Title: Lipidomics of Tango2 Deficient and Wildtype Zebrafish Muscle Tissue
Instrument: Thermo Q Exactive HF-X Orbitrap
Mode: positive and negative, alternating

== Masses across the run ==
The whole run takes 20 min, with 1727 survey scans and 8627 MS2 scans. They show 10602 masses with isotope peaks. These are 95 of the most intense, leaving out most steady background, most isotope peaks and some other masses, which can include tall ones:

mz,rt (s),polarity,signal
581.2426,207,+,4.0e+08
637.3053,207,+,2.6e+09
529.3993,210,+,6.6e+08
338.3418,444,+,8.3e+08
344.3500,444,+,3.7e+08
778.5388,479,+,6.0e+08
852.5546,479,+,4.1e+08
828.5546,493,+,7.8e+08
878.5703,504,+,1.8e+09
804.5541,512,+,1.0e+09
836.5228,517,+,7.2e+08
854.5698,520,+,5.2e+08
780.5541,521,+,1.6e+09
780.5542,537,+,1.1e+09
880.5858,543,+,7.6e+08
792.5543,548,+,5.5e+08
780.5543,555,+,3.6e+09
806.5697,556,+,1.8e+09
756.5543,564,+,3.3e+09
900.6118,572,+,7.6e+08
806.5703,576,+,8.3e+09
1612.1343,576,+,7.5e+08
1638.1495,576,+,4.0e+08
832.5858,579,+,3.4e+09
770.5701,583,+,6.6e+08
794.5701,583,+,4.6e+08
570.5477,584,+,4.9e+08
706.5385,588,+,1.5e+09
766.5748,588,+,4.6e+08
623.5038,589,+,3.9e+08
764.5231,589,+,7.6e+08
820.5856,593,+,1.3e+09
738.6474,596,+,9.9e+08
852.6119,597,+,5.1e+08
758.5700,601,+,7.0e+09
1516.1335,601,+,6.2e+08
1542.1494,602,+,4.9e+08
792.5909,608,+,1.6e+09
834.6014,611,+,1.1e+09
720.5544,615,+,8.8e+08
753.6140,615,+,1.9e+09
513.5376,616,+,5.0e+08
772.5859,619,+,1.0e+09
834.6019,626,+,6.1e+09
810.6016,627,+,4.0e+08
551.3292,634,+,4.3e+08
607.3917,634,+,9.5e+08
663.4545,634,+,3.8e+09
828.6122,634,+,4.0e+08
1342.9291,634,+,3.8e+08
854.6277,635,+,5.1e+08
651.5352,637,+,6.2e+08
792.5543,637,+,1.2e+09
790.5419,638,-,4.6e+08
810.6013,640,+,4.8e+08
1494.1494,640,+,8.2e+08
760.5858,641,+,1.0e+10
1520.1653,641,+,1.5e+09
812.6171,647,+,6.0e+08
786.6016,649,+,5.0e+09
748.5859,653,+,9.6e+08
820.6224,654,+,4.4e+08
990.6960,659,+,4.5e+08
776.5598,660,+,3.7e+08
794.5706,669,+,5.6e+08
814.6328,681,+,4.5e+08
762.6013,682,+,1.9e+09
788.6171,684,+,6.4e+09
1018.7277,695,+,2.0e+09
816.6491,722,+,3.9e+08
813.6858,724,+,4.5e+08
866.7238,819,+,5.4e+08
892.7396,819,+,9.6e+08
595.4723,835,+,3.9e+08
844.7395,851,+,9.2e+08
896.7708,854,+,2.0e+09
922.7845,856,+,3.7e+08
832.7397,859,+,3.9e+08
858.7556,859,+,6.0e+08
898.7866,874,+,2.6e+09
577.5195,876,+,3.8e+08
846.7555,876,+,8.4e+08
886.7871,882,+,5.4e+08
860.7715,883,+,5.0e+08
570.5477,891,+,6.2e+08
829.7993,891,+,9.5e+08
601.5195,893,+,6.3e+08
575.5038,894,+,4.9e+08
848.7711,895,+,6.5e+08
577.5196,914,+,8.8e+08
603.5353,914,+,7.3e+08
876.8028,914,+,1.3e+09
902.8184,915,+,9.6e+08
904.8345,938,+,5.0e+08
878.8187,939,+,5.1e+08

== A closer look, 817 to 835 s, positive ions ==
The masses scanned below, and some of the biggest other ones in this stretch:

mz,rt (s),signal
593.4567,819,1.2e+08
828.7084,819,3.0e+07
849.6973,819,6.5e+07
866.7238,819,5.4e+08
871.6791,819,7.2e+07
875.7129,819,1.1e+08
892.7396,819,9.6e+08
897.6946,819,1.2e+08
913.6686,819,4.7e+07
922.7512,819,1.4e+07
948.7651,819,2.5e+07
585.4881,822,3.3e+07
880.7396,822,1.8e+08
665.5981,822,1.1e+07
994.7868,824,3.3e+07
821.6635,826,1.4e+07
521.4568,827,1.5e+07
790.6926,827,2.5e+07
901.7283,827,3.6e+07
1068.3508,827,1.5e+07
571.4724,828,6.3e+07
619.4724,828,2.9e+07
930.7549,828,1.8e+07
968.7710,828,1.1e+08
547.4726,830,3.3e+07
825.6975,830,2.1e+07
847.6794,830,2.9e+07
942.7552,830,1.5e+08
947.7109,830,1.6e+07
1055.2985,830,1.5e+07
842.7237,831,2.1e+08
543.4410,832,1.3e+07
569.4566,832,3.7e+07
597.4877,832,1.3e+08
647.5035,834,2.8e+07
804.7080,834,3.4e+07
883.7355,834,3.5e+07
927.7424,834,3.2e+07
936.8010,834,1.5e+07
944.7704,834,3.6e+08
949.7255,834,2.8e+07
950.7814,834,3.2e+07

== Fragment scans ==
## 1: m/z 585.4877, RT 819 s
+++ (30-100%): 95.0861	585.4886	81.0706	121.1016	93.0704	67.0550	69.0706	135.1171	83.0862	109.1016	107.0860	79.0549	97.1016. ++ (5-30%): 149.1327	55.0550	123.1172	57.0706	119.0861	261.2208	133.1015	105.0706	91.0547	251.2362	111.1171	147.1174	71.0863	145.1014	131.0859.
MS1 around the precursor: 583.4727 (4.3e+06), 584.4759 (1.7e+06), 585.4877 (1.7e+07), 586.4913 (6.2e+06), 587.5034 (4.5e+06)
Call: Ion C38H65O4+, likely [M+H-H2O]+ of C38H66O5; structure open. Class: Glycerolipids.
Peak formulas, by exact mass: m/z 585.4886 precursor | m/z 149.1327 C11H17+ | m/z 147.1174 C11H15+ | m/z 145.1014 C11H13+ | m/z 135.1171 C10H15+ | m/z 133.1015 C10H13+ | m/z 131.0859 C10H11+ | m/z 123.1172 C9H15+ | m/z 121.1016 C9H13+ | m/z 119.0861 C9H11+ | m/z 111.1171 C8H15+ | m/z 109.1016 C8H13+ | m/z 107.0860 C8H11+ | m/z 105.0706 C8H9+ | m/z 97.1016 C7H13+ | m/z 95.0861 C7H11+ | m/z 93.0704 C7H9+ | m/z 91.0547 C7H7+ | m/z 83.0862 C6H11+ | m/z 81.0706 C6H9+ | m/z 79.0549 C6H7+ | m/z 71.0863 C5H11+ | m/z 69.0706 C5H9+ | m/z 67.0550 C5H7+ | m/z 57.0706 C4H9+ | m/z 55.0550 C4H7+

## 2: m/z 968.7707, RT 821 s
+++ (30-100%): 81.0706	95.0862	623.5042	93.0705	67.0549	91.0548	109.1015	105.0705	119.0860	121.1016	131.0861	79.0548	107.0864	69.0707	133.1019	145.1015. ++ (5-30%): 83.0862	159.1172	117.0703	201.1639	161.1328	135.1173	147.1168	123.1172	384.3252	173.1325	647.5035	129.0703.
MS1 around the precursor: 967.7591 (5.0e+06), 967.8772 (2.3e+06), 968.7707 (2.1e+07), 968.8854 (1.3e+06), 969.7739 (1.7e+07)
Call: Tentative composition C63H102NO6+.
Peak formulas, by exact mass: m/z 647.5035 C43H67O4+ | m/z 623.5042 C41H67O4+ | m/z 201.1639 C15H21+ | m/z 173.1325 C13H17+ | m/z 161.1328 C12H17+ | m/z 159.1172 C12H15+ | m/z 147.1168 C11H15+ | m/z 145.1015 C11H13+ | m/z 135.1173 C10H15+ | m/z 133.1019 C10H13+ | m/z 131.0861 C10H11+ | m/z 129.0703 C10H9+ | m/z 123.1172 C9H15+ | m/z 121.1016 C9H13+ | m/z 119.0860 C9H11+ | m/z 117.0703 C9H9+ | m/z 109.1015 C8H13+ | m/z 107.0864 C8H11+ | m/z 105.0705 C8H9+ | m/z 95.0862 C7H11+ | m/z 93.0705 C7H9+ | m/z 91.0548 C7H7+ | m/z 83.0862 C6H11+ | m/z 81.0706 C6H9+ | m/z 79.0548 C6H7+ | m/z 69.0707 C5H9+ | m/z 67.0549 C5H7+

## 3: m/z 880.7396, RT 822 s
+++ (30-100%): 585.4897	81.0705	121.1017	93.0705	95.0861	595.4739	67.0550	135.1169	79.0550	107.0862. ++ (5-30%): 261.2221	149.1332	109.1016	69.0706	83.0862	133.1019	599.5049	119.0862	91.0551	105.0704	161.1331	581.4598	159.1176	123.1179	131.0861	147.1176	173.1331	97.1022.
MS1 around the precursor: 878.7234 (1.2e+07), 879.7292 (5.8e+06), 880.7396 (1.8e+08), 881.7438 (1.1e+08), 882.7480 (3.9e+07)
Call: Level 3: TG 53:7 | C56H94O6 | [M+NH4]+. Only the total of carbons and double bonds is known.
Peak formulas, by exact mass: m/z 599.5049 C39H67O4+ | m/z 595.4739 C39H63O4+ | m/z 585.4897 C38H65O4+ | m/z 581.4598 C38H61O4+ | m/z 261.2221 C18H29O+ | m/z 173.1331 C13H17+ | m/z 161.1331 C12H17+ | m/z 159.1176 C12H15+ | m/z 149.1332 C11H17+ | m/z 147.1176 C11H15+ | m/z 135.1169 C10H15+ | m/z 133.1019 C10H13+ | m/z 131.0861 C10H11+ | m/z 123.1179 C9H15+ | m/z 121.1017 C9H13+ | m/z 119.0862 C9H11+ | m/z 109.1016 C8H13+ | m/z 107.0862 C8H11+ | m/z 105.0704 C8H9+ | m/z 97.1022 C7H13+ | m/z 95.0861 C7H11+ | m/z 93.0705 C7H9+ | m/z 91.0551 C7H7+ | m/z 83.0862 C6H11+ | m/z 81.0705 C6H9+ | m/z 79.0550 C6H7+ | m/z 69.0706 C5H9+ | m/z 67.0550 C5H7+

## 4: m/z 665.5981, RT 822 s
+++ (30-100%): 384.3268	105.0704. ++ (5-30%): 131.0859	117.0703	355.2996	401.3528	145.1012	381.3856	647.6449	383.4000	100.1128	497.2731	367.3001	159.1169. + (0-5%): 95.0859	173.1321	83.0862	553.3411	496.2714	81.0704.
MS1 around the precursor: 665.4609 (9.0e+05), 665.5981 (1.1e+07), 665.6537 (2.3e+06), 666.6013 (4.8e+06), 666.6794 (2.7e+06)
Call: Tentative composition C44H77N2O2+.
Ranked candidates for C44H76N2O2 [M+H]+: CCCCCCCCC=CCCCCCCCC(=O)NCc1cccc(CNC(=O)CCCCCCCC=CCCCCCCCC)c1 0.08 | CCCCCCCCC=CCCCCCCCC(=O)NCc1ccc(CNC(=O)CCCCCCCC=CCCCCCCCC)cc1 0.05 | something else 0.87
Peak formulas, by exact mass: m/z 401.3528 C26H45N2O+ | m/z 384.3268 C26H42NO+ | m/z 383.4000 C24H51N2O+ | m/z 381.3856 C24H49N2O+ | m/z 367.3001 C26H39O+ | m/z 355.2996 C25H39O+ | m/z 159.1169 C12H15+ | m/z 145.1012 C11H13+ | m/z 131.0859 C10H11+ | m/z 117.0703 C9H9+ | m/z 105.0704 C8H9+ | m/z 100.1128 C6H14N+ | m/z 95.0859 C7H11+ | m/z 83.0862 C6H11+ | m/z 81.0704 C6H9+

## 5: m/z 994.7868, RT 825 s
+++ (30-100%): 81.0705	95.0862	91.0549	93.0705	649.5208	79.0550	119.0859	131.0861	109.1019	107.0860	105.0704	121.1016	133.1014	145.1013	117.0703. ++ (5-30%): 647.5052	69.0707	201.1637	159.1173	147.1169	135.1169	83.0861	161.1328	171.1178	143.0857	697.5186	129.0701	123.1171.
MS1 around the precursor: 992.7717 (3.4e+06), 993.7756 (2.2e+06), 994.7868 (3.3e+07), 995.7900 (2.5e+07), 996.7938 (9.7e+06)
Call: triacylglycerol; TG 62:13; C65H100O6; [M+NH4]+.
Peak formulas, by exact mass: m/z 697.5186 C47H69O4+ | m/z 649.5208 C43H69O4+ | m/z 647.5052 C43H67O4+ | m/z 201.1637 C15H21+ | m/z 171.1178 C13H15+ | m/z 161.1328 C12H17+ | m/z 159.1173 C12H15+ | m/z 147.1169 C11H15+ | m/z 145.1013 C11H13+ | m/z 143.0857 C11H11+ | m/z 135.1169 C10H15+ | m/z 133.1014 C10H13+ | m/z 131.0861 C10H11+ | m/z 129.0701 C10H9+ | m/z 123.1171 C9H15+ | m/z 121.1016 C9H13+ | m/z 119.0859 C9H11+ | m/z 117.0703 C9H9+ | m/z 109.1019 C8H13+ | m/z 107.0860 C8H11+ | m/z 105.0704 C8H9+ | m/z 95.0862 C7H11+ | m/z 93.0705 C7H9+ | m/z 91.0549 C7H7+ | m/z 83.0861 C6H11+ | m/z 81.0705 C6H9+ | m/z 79.0550 C6H7+ | m/z 69.0707 C5H9+

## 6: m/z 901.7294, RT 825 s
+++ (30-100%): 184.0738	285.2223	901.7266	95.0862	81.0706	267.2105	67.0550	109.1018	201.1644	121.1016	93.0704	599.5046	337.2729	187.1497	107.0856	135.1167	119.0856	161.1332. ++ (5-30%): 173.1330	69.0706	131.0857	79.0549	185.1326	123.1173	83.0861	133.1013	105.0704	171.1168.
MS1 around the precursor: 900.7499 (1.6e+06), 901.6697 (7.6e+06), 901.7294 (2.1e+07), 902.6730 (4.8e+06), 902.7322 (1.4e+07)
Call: By mass alone: 173.1330 C13H17+, 171.1168 C13H15+, 161.1332 C12H17+, 135.1167 C10H15+, 133.1013 C10H13+, 131.0857 C10H11+, 123.1173 C9H15+, 121.1016 C9H13+, 119.0856 C9H11+, 109.1018 C8H13+, 107.0856 C8H11+, 105.0704 C8H9+, 95.0862 C7H11+, 93.0704 C7H9+, 83.0861 C6H11+, 81.0706 C6H9+, 79.0549 C6H7+, 69.0706 C5H9+, 67.0550 C5H7+. No confident formula. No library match.

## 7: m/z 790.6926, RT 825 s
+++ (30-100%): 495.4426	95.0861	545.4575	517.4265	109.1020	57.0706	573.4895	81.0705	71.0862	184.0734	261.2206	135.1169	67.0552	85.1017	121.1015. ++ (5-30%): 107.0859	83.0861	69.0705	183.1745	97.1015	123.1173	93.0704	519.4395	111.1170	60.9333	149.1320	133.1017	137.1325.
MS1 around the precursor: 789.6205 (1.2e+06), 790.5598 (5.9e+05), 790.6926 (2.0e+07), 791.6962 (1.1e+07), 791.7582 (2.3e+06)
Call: [M+NH4]+ of TG 46:3, C49H88O6 (rule-based lipid annotation). Only the total of carbons and double bonds is known.
Peak formulas, by exact mass: m/z 573.4895 C37H65O4+ | m/z 545.4575 C35H61O4+ | m/z 517.4265 C33H57O4+ | m/z 495.4426 C31H59O4+ | m/z 183.1745 C12H23O+ | m/z 137.1325 C10H17+ | m/z 135.1169 C10H15+ | m/z 133.1017 C10H13+ | m/z 123.1173 C9H15+ | m/z 121.1015 C9H13+ | m/z 111.1170 C8H15+ | m/z 109.1020 C8H13+ | m/z 107.0859 C8H11+ | m/z 97.1015 C7H13+ | m/z 95.0861 C7H11+ | m/z 93.0704 C7H9+ | m/z 85.1017 C6H13+ | m/z 83.0861 C6H11+ | m/z 81.0705 C6H9+ | m/z 71.0862 C5H11+ | m/z 69.0705 C5H9+ | m/z 67.0552 C5H7+ | m/z 57.0706 C4H9+

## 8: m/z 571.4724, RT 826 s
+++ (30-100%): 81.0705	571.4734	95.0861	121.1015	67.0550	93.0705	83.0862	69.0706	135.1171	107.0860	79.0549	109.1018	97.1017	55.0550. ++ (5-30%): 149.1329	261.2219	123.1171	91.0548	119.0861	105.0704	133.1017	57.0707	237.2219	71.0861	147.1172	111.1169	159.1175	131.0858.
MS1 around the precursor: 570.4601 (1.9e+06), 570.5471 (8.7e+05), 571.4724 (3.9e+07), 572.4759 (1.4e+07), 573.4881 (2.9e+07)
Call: The ion is C37H63O4+. Class: Glycerolipids.
Peak formulas, by exact mass: m/z 571.4734 precursor | m/z 261.2219 C18H29O+ | m/z 237.2219 C16H29O+ | m/z 159.1175 C12H15+ | m/z 149.1329 C11H17+ | m/z 147.1172 C11H15+ | m/z 135.1171 C10H15+ | m/z 133.1017 C10H13+ | m/z 131.0858 C10H11+ | m/z 123.1171 C9H15+ | m/z 121.1015 C9H13+ | m/z 119.0861 C9H11+ | m/z 111.1169 C8H15+ | m/z 109.1018 C8H13+ | m/z 107.0860 C8H11+ | m/z 105.0704 C8H9+ | m/z 97.1017 C7H13+ | m/z 95.0861 C7H11+ | m/z 93.0705 C7H9+ | m/z 91.0548 C7H7+ | m/z 83.0862 C6H11+ | m/z 81.0705 C6H9+ | m/z 79.0549 C6H7+ | m/z 71.0861 C5H11+ | m/z 69.0706 C5H9+ | m/z 67.0550 C5H7+ | m/z 57.0707 C4H9+ | m/z 55.0550 C4H7+

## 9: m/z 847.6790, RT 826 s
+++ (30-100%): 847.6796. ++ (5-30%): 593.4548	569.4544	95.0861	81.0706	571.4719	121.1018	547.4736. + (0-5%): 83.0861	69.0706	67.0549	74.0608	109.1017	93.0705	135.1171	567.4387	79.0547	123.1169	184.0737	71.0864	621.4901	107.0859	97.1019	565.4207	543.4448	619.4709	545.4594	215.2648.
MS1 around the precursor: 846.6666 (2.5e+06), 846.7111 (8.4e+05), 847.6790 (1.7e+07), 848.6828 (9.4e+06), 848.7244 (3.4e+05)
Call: Ion C53H92NaO6+, likely [M+Na]+ of C53H92O6; structure open. Class: Glycerolipids.
Peak formulas, by exact mass: m/z 847.6796 precursor | m/z 619.4709 C39H64NaO4+ | m/z 593.4548 C37H62NaO4+ | m/z 569.4544 C35H62NaO4+ | m/z 567.4387 C35H60NaO4+ | m/z 543.4448 C35H59O4+ | m/z 135.1171 C10H15+ | m/z 123.1169 C9H15+ | m/z 121.1018 C9H13+ | m/z 109.1017 C8H13+ | m/z 107.0859 C8H11+ | m/z 97.1019 C7H13+ | m/z 95.0861 C7H11+ | m/z 93.0705 C7H9+ | m/z 83.0861 C6H11+ | m/z 81.0706 C6H9+ | m/z 79.0547 C6H7+ | m/z 71.0864 C5H11+ | m/z 69.0706 C5H9+ | m/z 67.0549 C5H7+

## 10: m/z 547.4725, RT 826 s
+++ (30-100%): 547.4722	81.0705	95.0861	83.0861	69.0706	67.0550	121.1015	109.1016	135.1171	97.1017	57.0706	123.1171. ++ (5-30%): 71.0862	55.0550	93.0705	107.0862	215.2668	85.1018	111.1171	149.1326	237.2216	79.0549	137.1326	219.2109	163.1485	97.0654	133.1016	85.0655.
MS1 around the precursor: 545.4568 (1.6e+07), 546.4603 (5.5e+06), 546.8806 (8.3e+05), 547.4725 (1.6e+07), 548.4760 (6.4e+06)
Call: Elutes with scan 9, whose fragments include this mass, so it may be a piece broken off in the ion source. Going by this scan only: The ion is C35H63O4+. Class: Glycerolipids.
Peak formulas, by exact mass: m/z 547.4722 precursor | m/z 237.2216 C16H29O+ | m/z 219.2109 C16H27+ | m/z 163.1485 C12H19+ | m/z 149.1326 C11H17+ | m/z 137.1326 C10H17+ | m/z 135.1171 C10H15+ | m/z 133.1016 C10H13+ | m/z 123.1171 C9H15+ | m/z 121.1015 C9H13+ | m/z 111.1171 C8H15+ | m/z 109.1016 C8H13+ | m/z 107.0862 C8H11+ | m/z 97.1017 C7H13+ | m/z 97.0654 C6H9O+ | m/z 95.0861 C7H11+ | m/z 93.0705 C7H9+ | m/z 85.1018 C6H13+ | m/z 85.0655 C5H9O+ | m/z 83.0861 C6H11+ | m/z 81.0705 C6H9+ | m/z 79.0549 C6H7+ | m/z 71.0862 C5H11+ | m/z 69.0706 C5H9+ | m/z 67.0550 C5H7+ | m/z 57.0706 C4H9+ | m/z 55.0550 C4H7+

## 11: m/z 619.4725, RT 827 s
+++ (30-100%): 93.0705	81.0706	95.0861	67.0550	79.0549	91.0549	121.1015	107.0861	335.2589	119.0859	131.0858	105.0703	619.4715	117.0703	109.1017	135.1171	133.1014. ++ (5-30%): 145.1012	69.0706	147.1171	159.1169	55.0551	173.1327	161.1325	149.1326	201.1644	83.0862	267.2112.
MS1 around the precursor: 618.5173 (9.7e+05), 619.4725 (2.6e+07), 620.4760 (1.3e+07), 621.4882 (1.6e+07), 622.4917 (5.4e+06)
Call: Comes out with scan 9, which has this ion among its fragments, so it may be a piece formed before the scan. Without that clue: The ion is C39H64NaO4+. This ion alone may not settle the call.
Peak formulas, by exact mass: m/z 619.4715 precursor | m/z 267.2112 C20H27+ | m/z 201.1644 C15H21+ | m/z 173.1327 C13H17+ | m/z 161.1325 C12H17+ | m/z 159.1169 C12H15+ | m/z 149.1326 C11H17+ | m/z 147.1171 C11H15+ | m/z 145.1012 C11H13+ | m/z 135.1171 C10H15+ | m/z 133.1014 C10H13+ | m/z 131.0858 C10H11+ | m/z 121.1015 C9H13+ | m/z 119.0859 C9H11+ | m/z 117.0703 C9H9+ | m/z 109.1017 C8H13+ | m/z 107.0861 C8H11+ | m/z 105.0703 C8H9+ | m/z 95.0861 C7H11+ | m/z 93.0705 C7H9+ | m/z 91.0549 C7H7+ | m/z 83.0862 C6H11+ | m/z 81.0706 C6H9+ | m/z 79.0549 C6H7+ | m/z 69.0706 C5H9+ | m/z 67.0550 C5H7+ | m/z 55.0551 C4H7+

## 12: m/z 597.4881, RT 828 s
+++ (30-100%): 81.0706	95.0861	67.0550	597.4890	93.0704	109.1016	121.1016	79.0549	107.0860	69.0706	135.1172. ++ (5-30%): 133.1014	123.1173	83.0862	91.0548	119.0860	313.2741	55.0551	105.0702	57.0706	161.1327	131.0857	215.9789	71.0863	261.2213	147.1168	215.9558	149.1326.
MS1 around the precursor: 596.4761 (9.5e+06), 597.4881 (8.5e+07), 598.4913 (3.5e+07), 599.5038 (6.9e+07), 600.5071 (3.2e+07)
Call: Tentative composition C39H65O4+.
Peak formulas, by exact mass: m/z 597.4890 precursor | m/z 313.2741 C19H37O3+ | m/z 261.2213 C18H29O+ | m/z 161.1327 C12H17+ | m/z 149.1326 C11H17+ | m/z 147.1168 C11H15+ | m/z 135.1172 C10H15+ | m/z 133.1014 C10H13+ | m/z 131.0857 C10H11+ | m/z 123.1173 C9H15+ | m/z 121.1016 C9H13+ | m/z 119.0860 C9H11+ | m/z 109.1016 C8H13+ | m/z 107.0860 C8H11+ | m/z 105.0702 C8H9+ | m/z 95.0861 C7H11+ | m/z 93.0704 C7H9+ | m/z 91.0548 C7H7+ | m/z 83.0862 C6H11+ | m/z 81.0706 C6H9+ | m/z 79.0549 C6H7+ | m/z 71.0863 C5H11+ | m/z 69.0706 C5H9+ | m/z 67.0550 C5H7+ | m/z 57.0706 C4H9+ | m/z 55.0551 C4H7+

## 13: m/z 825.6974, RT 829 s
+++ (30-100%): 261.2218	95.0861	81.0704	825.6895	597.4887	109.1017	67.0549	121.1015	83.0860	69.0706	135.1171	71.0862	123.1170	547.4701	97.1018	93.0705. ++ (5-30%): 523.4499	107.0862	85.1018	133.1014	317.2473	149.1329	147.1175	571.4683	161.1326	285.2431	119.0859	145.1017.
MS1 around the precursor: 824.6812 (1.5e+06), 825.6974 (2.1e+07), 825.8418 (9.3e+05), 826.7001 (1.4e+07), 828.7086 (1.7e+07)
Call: Comes out with scan 9, and together they fit one molecule, C53H92O6, as [M+Na]+ there and [M+H]+ here. Without that clue: By mass alone: 161.1326 C12H17+, 149.1329 C11H17+, 147.1175 C11H15+, 145.1017 C11H13+, 135.1171 C10H15+, 133.1014 C10H13+, 123.1170 C9H15+, 121.1015 C9H13+, 119.0859 C9H11+, 109.1017 C8H13+, 107.0862 C8H11+, 97.1018 C7H13+, 95.0861 C7H11+, 93.0705 C7H9+, 85.1018 C6H13+, 83.0860 C6H11+, 81.0704 C6H9+, 71.0862 C5H11+, 69.0706 C5H9+, 67.0549 C5H7+. No confident formula. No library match.

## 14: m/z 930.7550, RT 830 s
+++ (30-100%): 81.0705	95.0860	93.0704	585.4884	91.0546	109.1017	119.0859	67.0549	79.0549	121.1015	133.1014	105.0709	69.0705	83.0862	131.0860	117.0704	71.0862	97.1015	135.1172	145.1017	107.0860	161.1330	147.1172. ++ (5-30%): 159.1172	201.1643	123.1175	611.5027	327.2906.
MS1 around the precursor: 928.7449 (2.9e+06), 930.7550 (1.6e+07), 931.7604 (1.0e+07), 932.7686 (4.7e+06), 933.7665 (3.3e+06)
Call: Tentative composition C60H100NO6+.
Peak formulas, by exact mass: m/z 585.4884 C38H65O4+ | m/z 327.2906 C20H39O3+ | m/z 201.1643 C15H21+ | m/z 161.1330 C12H17+ | m/z 159.1172 C12H15+ | m/z 147.1172 C11H15+ | m/z 145.1017 C11H13+ | m/z 135.1172 C10H15+ | m/z 133.1014 C10H13+ | m/z 131.0860 C10H11+ | m/z 123.1175 C9H15+ | m/z 121.1015 C9H13+ | m/z 119.0859 C9H11+ | m/z 117.0704 C9H9+ | m/z 109.1017 C8H13+ | m/z 107.0860 C8H11+ | m/z 105.0709 C8H9+ | m/z 97.1015 C7H13+ | m/z 95.0860 C7H11+ | m/z 93.0704 C7H9+ | m/z 91.0546 C7H7+ | m/z 83.0862 C6H11+ | m/z 81.0705 C6H9+ | m/z 79.0549 C6H7+ | m/z 71.0862 C5H11+ | m/z 69.0705 C5H9+ | m/z 67.0549 C5H7+

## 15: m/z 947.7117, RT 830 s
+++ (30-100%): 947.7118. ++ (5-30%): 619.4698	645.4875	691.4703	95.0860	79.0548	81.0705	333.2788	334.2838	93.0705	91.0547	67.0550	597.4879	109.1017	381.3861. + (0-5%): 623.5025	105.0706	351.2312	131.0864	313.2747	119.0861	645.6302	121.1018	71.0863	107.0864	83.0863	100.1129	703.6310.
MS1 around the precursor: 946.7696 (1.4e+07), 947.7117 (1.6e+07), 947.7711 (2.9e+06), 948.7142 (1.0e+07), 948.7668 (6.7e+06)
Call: Tentative composition C61H96NaO6+.
Peak formulas, by exact mass: m/z 947.7118 precursor | m/z 691.4703 C45H64NaO4+ | m/z 623.5025 C39H68NaO4+ | m/z 619.4698 C39H64NaO4+ | m/z 351.2312 C22H32NaO2+ | m/z 313.2747 C19H37O3+ | m/z 131.0864 C10H11+ | m/z 121.1018 C9H13+ | m/z 119.0861 C9H11+ | m/z 109.1017 C8H13+ | m/z 107.0864 C8H11+ | m/z 105.0706 C8H9+ | m/z 95.0860 C7H11+ | m/z 93.0705 C7H9+ | m/z 91.0547 C7H7+ | m/z 83.0863 C6H11+ | m/z 81.0705 C6H9+ | m/z 79.0548 C6H7+ | m/z 71.0863 C5H11+ | m/z 67.0550 C5H7+

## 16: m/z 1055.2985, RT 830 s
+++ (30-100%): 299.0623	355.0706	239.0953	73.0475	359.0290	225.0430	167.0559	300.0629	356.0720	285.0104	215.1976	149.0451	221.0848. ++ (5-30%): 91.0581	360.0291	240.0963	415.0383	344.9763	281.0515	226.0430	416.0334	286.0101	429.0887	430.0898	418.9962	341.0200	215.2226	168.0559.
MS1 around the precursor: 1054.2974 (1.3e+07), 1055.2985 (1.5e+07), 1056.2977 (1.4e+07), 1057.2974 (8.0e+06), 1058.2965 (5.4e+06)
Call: By mass alone: 168.0559 C10H6N3+. No confident formula. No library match.

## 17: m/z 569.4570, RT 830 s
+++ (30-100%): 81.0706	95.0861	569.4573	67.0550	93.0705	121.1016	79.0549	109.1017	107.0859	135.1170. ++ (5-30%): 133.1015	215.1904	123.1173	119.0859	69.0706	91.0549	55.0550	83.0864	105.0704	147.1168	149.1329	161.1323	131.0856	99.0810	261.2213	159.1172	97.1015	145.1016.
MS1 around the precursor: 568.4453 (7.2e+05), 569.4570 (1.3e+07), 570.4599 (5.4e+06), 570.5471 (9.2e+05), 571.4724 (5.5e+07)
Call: Appears at about the same time as scan 9, whose fragments include this mass, so it may be a piece formed before the scan. Going by this scan only: Tentative composition C37H61O4+.
Peak formulas, by exact mass: m/z 569.4573 precursor | m/z 261.2213 C18H29O+ | m/z 161.1323 C12H17+ | m/z 159.1172 C12H15+ | m/z 149.1329 C11H17+ | m/z 147.1168 C11H15+ | m/z 145.1016 C11H13+ | m/z 135.1170 C10H15+ | m/z 133.1015 C10H13+ | m/z 131.0856 C10H11+ | m/z 123.1173 C9H15+ | m/z 121.1016 C9H13+ | m/z 119.0859 C9H11+ | m/z 109.1017 C8H13+ | m/z 107.0859 C8H11+ | m/z 105.0704 C8H9+ | m/z 99.0810 C6H11O+ | m/z 97.1015 C7H13+ | m/z 95.0861 C7H11+ | m/z 93.0705 C7H9+ | m/z 91.0549 C7H7+ | m/z 83.0864 C6H11+ | m/z 81.0706 C6H9+ | m/z 79.0549 C6H7+ | m/z 69.0706 C5H9+ | m/z 67.0550 C5H7+ | m/z 55.0550 C4H7+

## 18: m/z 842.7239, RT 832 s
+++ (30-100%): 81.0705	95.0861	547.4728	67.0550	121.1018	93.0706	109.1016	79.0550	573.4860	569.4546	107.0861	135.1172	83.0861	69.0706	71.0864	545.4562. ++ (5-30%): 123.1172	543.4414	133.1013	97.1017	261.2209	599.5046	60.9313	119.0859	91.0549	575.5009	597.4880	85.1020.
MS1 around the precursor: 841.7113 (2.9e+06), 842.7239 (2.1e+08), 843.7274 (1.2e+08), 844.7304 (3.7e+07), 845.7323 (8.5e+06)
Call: Appears at about the same time as scan 9, and the two masses fit one molecule, C53H92O6, as [M+Na]+ there and [M+NH4]+ here. [M+NH4]+ of TG 50:5, C53H92O6 (rule-based lipid annotation).
Peak formulas, by exact mass: m/z 599.5046 C39H67O4+ | m/z 597.4880 C39H65O4+ | m/z 547.4728 C35H63O4+ | m/z 545.4562 C35H61O4+ | m/z 543.4414 C35H59O4+ | m/z 135.1172 C10H15+ | m/z 133.1013 C10H13+ | m/z 123.1172 C9H15+ | m/z 121.1018 C9H13+ | m/z 119.0859 C9H11+ | m/z 109.1016 C8H13+ | m/z 107.0861 C8H11+ | m/z 97.1017 C7H13+ | m/z 95.0861 C7H11+ | m/z 93.0706 C7H9+ | m/z 91.0549 C7H7+ | m/z 85.1020 C6H13+ | m/z 83.0861 C6H11+ | m/z 81.0705 C6H9+ | m/z 79.0550 C6H7+ | m/z 71.0864 C5H11+ | m/z 69.0706 C5H9+ | m/z 67.0550 C5H7+

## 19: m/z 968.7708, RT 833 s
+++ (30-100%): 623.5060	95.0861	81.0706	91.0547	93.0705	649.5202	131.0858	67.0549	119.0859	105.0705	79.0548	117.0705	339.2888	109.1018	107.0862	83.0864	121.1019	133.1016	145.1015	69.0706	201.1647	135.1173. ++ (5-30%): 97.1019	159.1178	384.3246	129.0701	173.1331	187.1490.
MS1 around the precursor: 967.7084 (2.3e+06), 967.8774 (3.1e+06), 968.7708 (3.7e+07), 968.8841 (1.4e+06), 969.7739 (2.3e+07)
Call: Ion C63H102NO6+, likely [M+NH4]+ of C63H98O6; structure open.
Peak formulas, by exact mass: m/z 649.5202 C43H69O4+ | m/z 623.5060 C41H67O4+ | m/z 201.1647 C15H21+ | m/z 187.1490 C14H19+ | m/z 173.1331 C13H17+ | m/z 159.1178 C12H15+ | m/z 145.1015 C11H13+ | m/z 135.1173 C10H15+ | m/z 133.1016 C10H13+ | m/z 131.0858 C10H11+ | m/z 129.0701 C10H9+ | m/z 121.1019 C9H13+ | m/z 119.0859 C9H11+ | m/z 117.0705 C9H9+ | m/z 109.1018 C8H13+ | m/z 107.0862 C8H11+ | m/z 105.0705 C8H9+ | m/z 97.1019 C7H13+ | m/z 95.0861 C7H11+ | m/z 93.0705 C7H9+ | m/z 91.0547 C7H7+ | m/z 83.0864 C6H11+ | m/z 81.0706 C6H9+ | m/z 79.0548 C6H7+ | m/z 69.0706 C5H9+ | m/z 67.0549 C5H7+

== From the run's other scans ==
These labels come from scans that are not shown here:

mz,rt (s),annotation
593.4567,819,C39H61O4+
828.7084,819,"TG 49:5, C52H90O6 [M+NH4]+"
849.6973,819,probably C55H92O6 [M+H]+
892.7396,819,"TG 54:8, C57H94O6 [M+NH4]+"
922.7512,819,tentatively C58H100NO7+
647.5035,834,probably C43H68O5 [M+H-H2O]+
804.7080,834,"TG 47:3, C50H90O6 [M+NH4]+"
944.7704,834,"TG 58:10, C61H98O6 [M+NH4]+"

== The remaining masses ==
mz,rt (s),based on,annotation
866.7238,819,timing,probably [M+NH4]+ of the molecule that gives 849.6973 (C55H92O6)
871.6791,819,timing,probably [M+Na]+ of the molecule that gives 849.6973 (C55H92O6)
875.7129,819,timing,probably [M+H]+ of the molecule that gives 892.7396 (TG 54:8)
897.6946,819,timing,probably [M+Na]+ of the molecule that gives 892.7396 (TG 54:8)
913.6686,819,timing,probably [M+K]+ of the molecule that gives 892.7396 (TG 54:8)
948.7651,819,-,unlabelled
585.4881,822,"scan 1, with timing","C38H65O4+, probably an in-source fragment of the molecule that gives 880.7396 (TG 53:7)"
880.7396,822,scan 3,"TG 53:7, C56H94O6 [M+NH4]+"
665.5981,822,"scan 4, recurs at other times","tentatively C44H77N2O2+ (perhaps background, or a peak's tail)"
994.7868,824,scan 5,"TG 62:13, C65H100O6 [M+NH4]+"
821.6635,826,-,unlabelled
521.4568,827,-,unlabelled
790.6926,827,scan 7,"TG 46:3, C49H88O6 [M+NH4]+"
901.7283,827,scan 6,unlabelled
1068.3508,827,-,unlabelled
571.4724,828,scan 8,C37H63O4+
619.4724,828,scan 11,probably C39H64NaO4+
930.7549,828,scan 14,tentatively C60H100NO6+
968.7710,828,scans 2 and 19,probably C63H98O6 [M+NH4]+
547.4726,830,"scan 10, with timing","C35H63O4+, probably an in-source fragment of the molecule that gives 842.7237 (TG 50:5)"
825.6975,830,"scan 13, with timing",probably [M+H]+ of the molecule that gives 842.7237 (TG 50:5)
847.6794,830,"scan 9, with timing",probably [M+Na]+ of the molecule that gives 842.7237 (TG 50:5)
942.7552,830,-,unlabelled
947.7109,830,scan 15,tentatively C61H96NaO6+
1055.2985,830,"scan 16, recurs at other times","unlabelled (perhaps background, or a peak's tail)"
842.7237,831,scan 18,"TG 50:5, C53H92O6 [M+NH4]+"
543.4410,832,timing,probably an in-source fragment of the molecule that gives 842.7237 (TG 50:5)
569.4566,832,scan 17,tentatively C37H61O4+
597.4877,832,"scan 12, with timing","C39H65O4+, probably an in-source fragment of the molecule that gives 842.7237 (TG 50:5)"
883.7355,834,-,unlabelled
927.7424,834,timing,probably [M+H]+ of the molecule that gives 944.7704 (TG 58:10)
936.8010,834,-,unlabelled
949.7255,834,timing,probably [M+Na]+ of the molecule that gives 944.7704 (TG 58:10)
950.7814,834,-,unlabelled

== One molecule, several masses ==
- At 819 s, 4 masses probably come from one molecule, TG 54:8 (C57H94O6): 892.7396 [M+NH4]+, 875.7129 [M+H]+, 897.6946 [M+Na]+ and 913.6686 [M+K]+.
- At 819 s, 3 masses probably come from one molecule, C55H92O6: 849.6973 [M+H]+, 871.6791 [M+Na]+ and 866.7238 [M+NH4]+.
- At 822 s, 2 masses probably come from one molecule, TG 53:7 (C56H94O6): 880.7396 [M+NH4]+ and 585.4881 fragment.
- At 831 s, 6 masses probably come from one molecule, TG 50:5 (C53H92O6): 842.7237 [M+NH4]+, 825.6975 [M+H]+, 847.6794 [M+Na]+, 543.4410 fragment, 547.4726 fragment and 597.4877 fragment.
- At 834 s, 3 masses probably come from one molecule, TG 58:10 (C61H98O6): 944.7704 [M+NH4]+, 927.7424 [M+H]+ and 949.7255 [M+Na]+.